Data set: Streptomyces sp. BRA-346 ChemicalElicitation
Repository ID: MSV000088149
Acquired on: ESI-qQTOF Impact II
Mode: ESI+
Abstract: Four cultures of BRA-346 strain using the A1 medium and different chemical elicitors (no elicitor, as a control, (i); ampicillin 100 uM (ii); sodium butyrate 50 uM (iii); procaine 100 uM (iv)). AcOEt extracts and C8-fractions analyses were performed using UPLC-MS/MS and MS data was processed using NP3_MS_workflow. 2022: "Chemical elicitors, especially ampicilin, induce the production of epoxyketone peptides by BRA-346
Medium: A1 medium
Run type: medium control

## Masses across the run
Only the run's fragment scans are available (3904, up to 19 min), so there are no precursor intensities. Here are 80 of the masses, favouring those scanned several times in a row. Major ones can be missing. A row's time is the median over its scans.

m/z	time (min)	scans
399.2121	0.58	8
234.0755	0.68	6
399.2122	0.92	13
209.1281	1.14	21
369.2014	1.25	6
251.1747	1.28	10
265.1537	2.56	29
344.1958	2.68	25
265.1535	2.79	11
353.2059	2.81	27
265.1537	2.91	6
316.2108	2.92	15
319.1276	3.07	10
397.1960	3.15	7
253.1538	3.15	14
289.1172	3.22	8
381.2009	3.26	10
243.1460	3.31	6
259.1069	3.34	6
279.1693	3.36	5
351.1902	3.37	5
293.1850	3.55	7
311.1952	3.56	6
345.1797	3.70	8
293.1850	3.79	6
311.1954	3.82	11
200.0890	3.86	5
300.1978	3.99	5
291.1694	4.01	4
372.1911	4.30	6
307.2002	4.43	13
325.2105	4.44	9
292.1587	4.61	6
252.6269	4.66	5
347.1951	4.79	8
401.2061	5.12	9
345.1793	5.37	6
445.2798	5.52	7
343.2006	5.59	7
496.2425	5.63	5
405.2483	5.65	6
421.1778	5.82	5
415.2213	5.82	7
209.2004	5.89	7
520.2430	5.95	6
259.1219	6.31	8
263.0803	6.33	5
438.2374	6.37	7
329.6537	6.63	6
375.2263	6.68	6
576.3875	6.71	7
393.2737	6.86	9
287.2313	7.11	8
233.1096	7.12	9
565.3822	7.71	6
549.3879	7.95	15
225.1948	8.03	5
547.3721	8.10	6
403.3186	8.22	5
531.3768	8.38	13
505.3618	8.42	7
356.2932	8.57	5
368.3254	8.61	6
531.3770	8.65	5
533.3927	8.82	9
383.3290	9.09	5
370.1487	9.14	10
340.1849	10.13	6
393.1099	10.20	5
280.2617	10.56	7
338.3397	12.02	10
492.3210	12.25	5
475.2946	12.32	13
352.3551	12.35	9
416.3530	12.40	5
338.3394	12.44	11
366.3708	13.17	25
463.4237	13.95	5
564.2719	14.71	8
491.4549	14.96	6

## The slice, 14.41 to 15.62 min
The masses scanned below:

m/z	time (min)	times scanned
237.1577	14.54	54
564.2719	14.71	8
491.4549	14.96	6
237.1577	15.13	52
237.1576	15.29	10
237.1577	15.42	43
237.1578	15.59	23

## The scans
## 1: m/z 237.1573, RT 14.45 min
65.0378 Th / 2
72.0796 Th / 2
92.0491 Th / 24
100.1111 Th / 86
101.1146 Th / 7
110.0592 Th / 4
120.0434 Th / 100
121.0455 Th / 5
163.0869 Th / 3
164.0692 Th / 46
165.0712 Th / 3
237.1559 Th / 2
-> Likely Procaine, CCN(CC)CCOC(=O)c1ccc(N)cc1 (C13H20N2O2, [M+H]+). (p = 0.89). Class: Benzene and substituted derivatives.
Peaks: 237.1559 C13H21N2O2+ precursor | 164.0692 C9H10NO2+ (*CCOC(=O)c1ccc(N)cc1) | 100.1111 C6H14N+ | 92.0491 C6H6N+
Chance of each structure for C13H20N2O2 [M+H]+: Procaine, CCN(CC)CCOC(=O)c1ccc(N)cc1 (0.89) | Metabutethamine, CC(C)CNCCOC(=O)c1cccc(N)c1 (0.04) | none of these (0.07)

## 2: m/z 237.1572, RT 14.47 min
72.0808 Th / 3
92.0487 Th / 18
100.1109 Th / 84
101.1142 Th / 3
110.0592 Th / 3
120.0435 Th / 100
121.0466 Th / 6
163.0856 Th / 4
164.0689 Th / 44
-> Likely Procaine, CCN(CC)CCOC(=O)c1ccc(N)cc1 (C13H20N2O2, [M+H]+). (p = 0.89). Class: Benzene and substituted derivatives.
Peaks: 164.0689 C9H10NO2+ (*CCOC(=O)c1ccc(N)cc1) | 100.1109 C6H14N+ | 92.0487 C6H6N+
Chance of each structure for C13H20N2O2 [M+H]+: Procaine, CCN(CC)CCOC(=O)c1ccc(N)cc1 (0.89) | Metabutethamine, CC(C)CNCCOC(=O)c1cccc(N)c1 (0.04) | none of these (0.07)

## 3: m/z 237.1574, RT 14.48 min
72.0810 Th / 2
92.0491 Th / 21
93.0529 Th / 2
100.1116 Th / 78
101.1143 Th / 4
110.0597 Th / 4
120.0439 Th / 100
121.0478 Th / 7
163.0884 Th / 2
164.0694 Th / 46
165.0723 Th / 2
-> Likely Procaine, CCN(CC)CCOC(=O)c1ccc(N)cc1 (C13H20N2O2, [M+H]+). (p = 0.89). Class: Benzene and substituted derivatives.
Peaks: 164.0694 C9H10NO2+ (*CCOC(=O)c1ccc(N)cc1) | 110.0597 C6H8NO+ | 100.1116 C6H14N+ | 92.0491 C6H6N+
Chance of each structure for C13H20N2O2 [M+H]+: Procaine, CCN(CC)CCOC(=O)c1ccc(N)cc1 (0.89) | Metabutethamine, CC(C)CNCCOC(=O)c1cccc(N)c1 (0.04) | none of these (0.07)

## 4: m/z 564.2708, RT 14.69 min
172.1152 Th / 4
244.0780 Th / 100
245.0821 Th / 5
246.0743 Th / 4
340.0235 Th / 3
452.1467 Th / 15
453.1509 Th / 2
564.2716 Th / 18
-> Ranked ion formulas (unconfirmed): C24H48NNaO8PS+, score 0.11.

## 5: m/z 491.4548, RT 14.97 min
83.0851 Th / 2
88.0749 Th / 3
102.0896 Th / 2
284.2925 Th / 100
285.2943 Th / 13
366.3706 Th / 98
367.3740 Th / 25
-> Level 4: C31H58N2O2 | [M+H]+.
Peaks: 366.3706 C24H48NO+ | 284.2925 C18H38NO+

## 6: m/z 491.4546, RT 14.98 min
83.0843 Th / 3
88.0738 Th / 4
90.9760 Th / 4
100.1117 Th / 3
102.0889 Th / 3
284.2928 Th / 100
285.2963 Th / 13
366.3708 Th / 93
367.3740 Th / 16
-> Ranked ion formulas (unconfirmed): C31H59N2O2+, score 0.96. The first would be C31H58N2O2 as [M+H]+. Assuming C31H59N2O2+: assigned product ions: 366.3708 C24H48NO+, 284.2928 C18H38NO+.

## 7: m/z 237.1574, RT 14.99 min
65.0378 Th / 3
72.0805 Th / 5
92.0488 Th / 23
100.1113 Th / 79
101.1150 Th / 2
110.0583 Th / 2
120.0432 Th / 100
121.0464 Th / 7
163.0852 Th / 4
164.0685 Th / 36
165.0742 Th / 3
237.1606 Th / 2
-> Likely Procaine, CCN(CC)CCOC(=O)c1ccc(N)cc1 (C13H20N2O2, [M+H]+). (p = 0.89). Class: Benzene and substituted derivatives.
Peaks: 237.1606 C13H21N2O2+ precursor | 164.0685 C9H10NO2+ (*CCOC(=O)c1ccc(N)cc1) | 100.1113 C6H14N+ | 92.0488 C6H6N+ | 72.0805 C4H10N+ (*N(CC)CC)
Chance of each structure for C13H20N2O2 [M+H]+: Procaine, CCN(CC)CCOC(=O)c1ccc(N)cc1 (0.89) | Metabutethamine, CC(C)CNCCOC(=O)c1cccc(N)c1 (0.04) | none of these (0.07)

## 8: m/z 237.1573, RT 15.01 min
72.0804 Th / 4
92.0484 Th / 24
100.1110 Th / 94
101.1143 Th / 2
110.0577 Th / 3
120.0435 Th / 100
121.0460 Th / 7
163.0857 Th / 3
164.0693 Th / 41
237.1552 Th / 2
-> Likely Procaine, CCN(CC)CCOC(=O)c1ccc(N)cc1 (C13H20N2O2, [M+H]+). (p = 0.89). Class: Benzene and substituted derivatives.
Peaks: 164.0693 C9H10NO2+ (*CCOC(=O)c1ccc(N)cc1) | 100.1110 C6H14N+ | 92.0484 C6H6N+
Chance of each structure for C13H20N2O2 [M+H]+: Procaine, CCN(CC)CCOC(=O)c1ccc(N)cc1 (0.89) | Metabutethamine, CC(C)CNCCOC(=O)c1cccc(N)c1 (0.04) | none of these (0.07)

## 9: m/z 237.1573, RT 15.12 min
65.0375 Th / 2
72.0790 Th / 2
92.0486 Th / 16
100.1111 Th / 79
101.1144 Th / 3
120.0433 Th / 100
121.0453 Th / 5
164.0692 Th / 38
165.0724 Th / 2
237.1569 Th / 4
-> Likely Procaine, CCN(CC)CCOC(=O)c1ccc(N)cc1 (C13H20N2O2, [M+H]+). (p = 0.89). Class: Benzene and substituted derivatives.
Peaks: 237.1569 C13H21N2O2+ precursor | 164.0692 C9H10NO2+ (*CCOC(=O)c1ccc(N)cc1) | 100.1111 C6H14N+ | 92.0486 C6H6N+
Chance of each structure for C13H20N2O2 [M+H]+: Procaine, CCN(CC)CCOC(=O)c1ccc(N)cc1 (0.89) | Metabutethamine, CC(C)CNCCOC(=O)c1cccc(N)c1 (0.04) | none of these (0.07)

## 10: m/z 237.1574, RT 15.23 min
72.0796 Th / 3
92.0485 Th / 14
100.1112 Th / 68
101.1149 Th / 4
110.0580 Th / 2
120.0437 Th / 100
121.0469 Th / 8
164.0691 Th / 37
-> Likely Procaine, CCN(CC)CCOC(=O)c1ccc(N)cc1 (C13H20N2O2, [M+H]+). (p = 0.89). Class: Benzene and substituted derivatives.
Peaks: 164.0691 C9H10NO2+ (*CCOC(=O)c1ccc(N)cc1) | 100.1112 C6H14N+ | 92.0485 C6H6N+
Chance of each structure for C13H20N2O2 [M+H]+: Procaine, CCN(CC)CCOC(=O)c1ccc(N)cc1 (0.89) | Metabutethamine, CC(C)CNCCOC(=O)c1cccc(N)c1 (0.04) | none of these (0.07)

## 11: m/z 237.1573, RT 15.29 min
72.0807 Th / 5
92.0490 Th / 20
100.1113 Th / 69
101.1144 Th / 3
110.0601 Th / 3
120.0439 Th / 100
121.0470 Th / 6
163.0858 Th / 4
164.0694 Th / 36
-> Likely Procaine, CCN(CC)CCOC(=O)c1ccc(N)cc1 (C13H20N2O2, [M+H]+). (p = 0.89). Class: Benzene and substituted derivatives.
Peaks: 164.0694 C9H10NO2+ (*CCOC(=O)c1ccc(N)cc1) | 100.1113 C6H14N+ | 92.0490 C6H6N+ | 72.0807 C4H10N+ (*N(CC)CC)
Chance of each structure for C13H20N2O2 [M+H]+: Procaine, CCN(CC)CCOC(=O)c1ccc(N)cc1 (0.89) | Metabutethamine, CC(C)CNCCOC(=O)c1cccc(N)c1 (0.04) | none of these (0.07)

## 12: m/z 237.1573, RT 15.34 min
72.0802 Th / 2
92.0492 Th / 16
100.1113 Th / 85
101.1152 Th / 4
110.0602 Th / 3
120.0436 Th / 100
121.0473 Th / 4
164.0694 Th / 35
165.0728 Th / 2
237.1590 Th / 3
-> Likely Procaine, CCN(CC)CCOC(=O)c1ccc(N)cc1 (C13H20N2O2, [M+H]+). (p = 0.89). Class: Benzene and substituted derivatives.
Peaks: 237.1590 C13H21N2O2+ precursor | 164.0694 C9H10NO2+ (*CCOC(=O)c1ccc(N)cc1) | 100.1113 C6H14N+ | 92.0492 C6H6N+
Chance of each structure for C13H20N2O2 [M+H]+: Procaine, CCN(CC)CCOC(=O)c1ccc(N)cc1 (0.89) | Metabutethamine, CC(C)CNCCOC(=O)c1cccc(N)c1 (0.04) | none of these (0.07)

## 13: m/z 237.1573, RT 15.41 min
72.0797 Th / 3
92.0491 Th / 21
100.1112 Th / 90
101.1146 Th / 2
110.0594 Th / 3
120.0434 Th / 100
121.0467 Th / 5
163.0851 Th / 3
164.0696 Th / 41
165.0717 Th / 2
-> Likely Procaine, CCN(CC)CCOC(=O)c1ccc(N)cc1 (C13H20N2O2, [M+H]+). (p = 0.89). Class: Benzene and substituted derivatives.
Peaks: 164.0696 C9H10NO2+ (*CCOC(=O)c1ccc(N)cc1) | 100.1112 C6H14N+ | 92.0491 C6H6N+
Chance of each structure for C13H20N2O2 [M+H]+: Procaine, CCN(CC)CCOC(=O)c1ccc(N)cc1 (0.89) | Metabutethamine, CC(C)CNCCOC(=O)c1cccc(N)c1 (0.04) | none of these (0.07)

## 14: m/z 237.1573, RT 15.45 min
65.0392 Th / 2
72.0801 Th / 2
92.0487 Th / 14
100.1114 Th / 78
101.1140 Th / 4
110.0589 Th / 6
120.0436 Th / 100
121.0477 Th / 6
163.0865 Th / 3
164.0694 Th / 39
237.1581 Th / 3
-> Likely Procaine, CCN(CC)CCOC(=O)c1ccc(N)cc1 (C13H20N2O2, [M+H]+). (p = 0.89). Class: Benzene and substituted derivatives.
Peaks: 237.1581 C13H21N2O2+ precursor | 164.0694 C9H10NO2+ (*CCOC(=O)c1ccc(N)cc1) | 110.0589 C6H8NO+ | 100.1114 C6H14N+ | 92.0487 C6H6N+
Chance of each structure for C13H20N2O2 [M+H]+: Procaine, CCN(CC)CCOC(=O)c1ccc(N)cc1 (0.89) | Metabutethamine, CC(C)CNCCOC(=O)c1cccc(N)c1 (0.04) | none of these (0.07)

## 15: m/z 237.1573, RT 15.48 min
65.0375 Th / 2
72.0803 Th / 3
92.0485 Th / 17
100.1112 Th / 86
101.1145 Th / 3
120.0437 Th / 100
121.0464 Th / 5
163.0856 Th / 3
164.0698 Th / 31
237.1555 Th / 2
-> Likely Procaine, CCN(CC)CCOC(=O)c1ccc(N)cc1 (C13H20N2O2, [M+H]+). (p = 0.89). Class: Benzene and substituted derivatives.
Peaks: 164.0698 C9H10NO2+ (*CCOC(=O)c1ccc(N)cc1) | 100.1112 C6H14N+ | 92.0485 C6H6N+
Chance of each structure for C13H20N2O2 [M+H]+: Procaine, CCN(CC)CCOC(=O)c1ccc(N)cc1 (0.89) | Metabutethamine, CC(C)CNCCOC(=O)c1cccc(N)c1 (0.04) | none of these (0.07)

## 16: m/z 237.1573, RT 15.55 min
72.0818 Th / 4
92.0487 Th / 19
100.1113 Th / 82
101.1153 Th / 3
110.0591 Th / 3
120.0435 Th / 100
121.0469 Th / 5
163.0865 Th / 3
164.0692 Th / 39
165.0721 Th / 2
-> Likely Procaine, CCN(CC)CCOC(=O)c1ccc(N)cc1 (C13H20N2O2, [M+H]+). (p = 0.89). Class: Benzene and substituted derivatives.
Peaks: 164.0692 C9H10NO2+ (*CCOC(=O)c1ccc(N)cc1) | 100.1113 C6H14N+ | 92.0487 C6H6N+
Chance of each structure for C13H20N2O2 [M+H]+: Procaine, CCN(CC)CCOC(=O)c1ccc(N)cc1 (0.89) | Metabutethamine, CC(C)CNCCOC(=O)c1cccc(N)c1 (0.04) | none of these (0.07)

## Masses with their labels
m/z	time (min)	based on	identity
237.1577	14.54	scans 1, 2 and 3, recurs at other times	likely Procaine, C13H20N2O2 [M+H]+ (perhaps background, or a peak's tail)
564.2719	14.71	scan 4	not assigned
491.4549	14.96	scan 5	probably C31H58N2O2 [M+H]+
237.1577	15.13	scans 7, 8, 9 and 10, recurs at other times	likely Procaine, C13H20N2O2 [M+H]+ (perhaps background, or a peak's tail)
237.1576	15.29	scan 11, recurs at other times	likely Procaine, C13H20N2O2 [M+H]+ (perhaps background, or a peak's tail)
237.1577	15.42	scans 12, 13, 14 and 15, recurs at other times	likely Procaine, C13H20N2O2 [M+H]+ (perhaps background, or a peak's tail)
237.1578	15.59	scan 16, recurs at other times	likely Procaine, C13H20N2O2 [M+H]+ (perhaps background, or a peak's tail)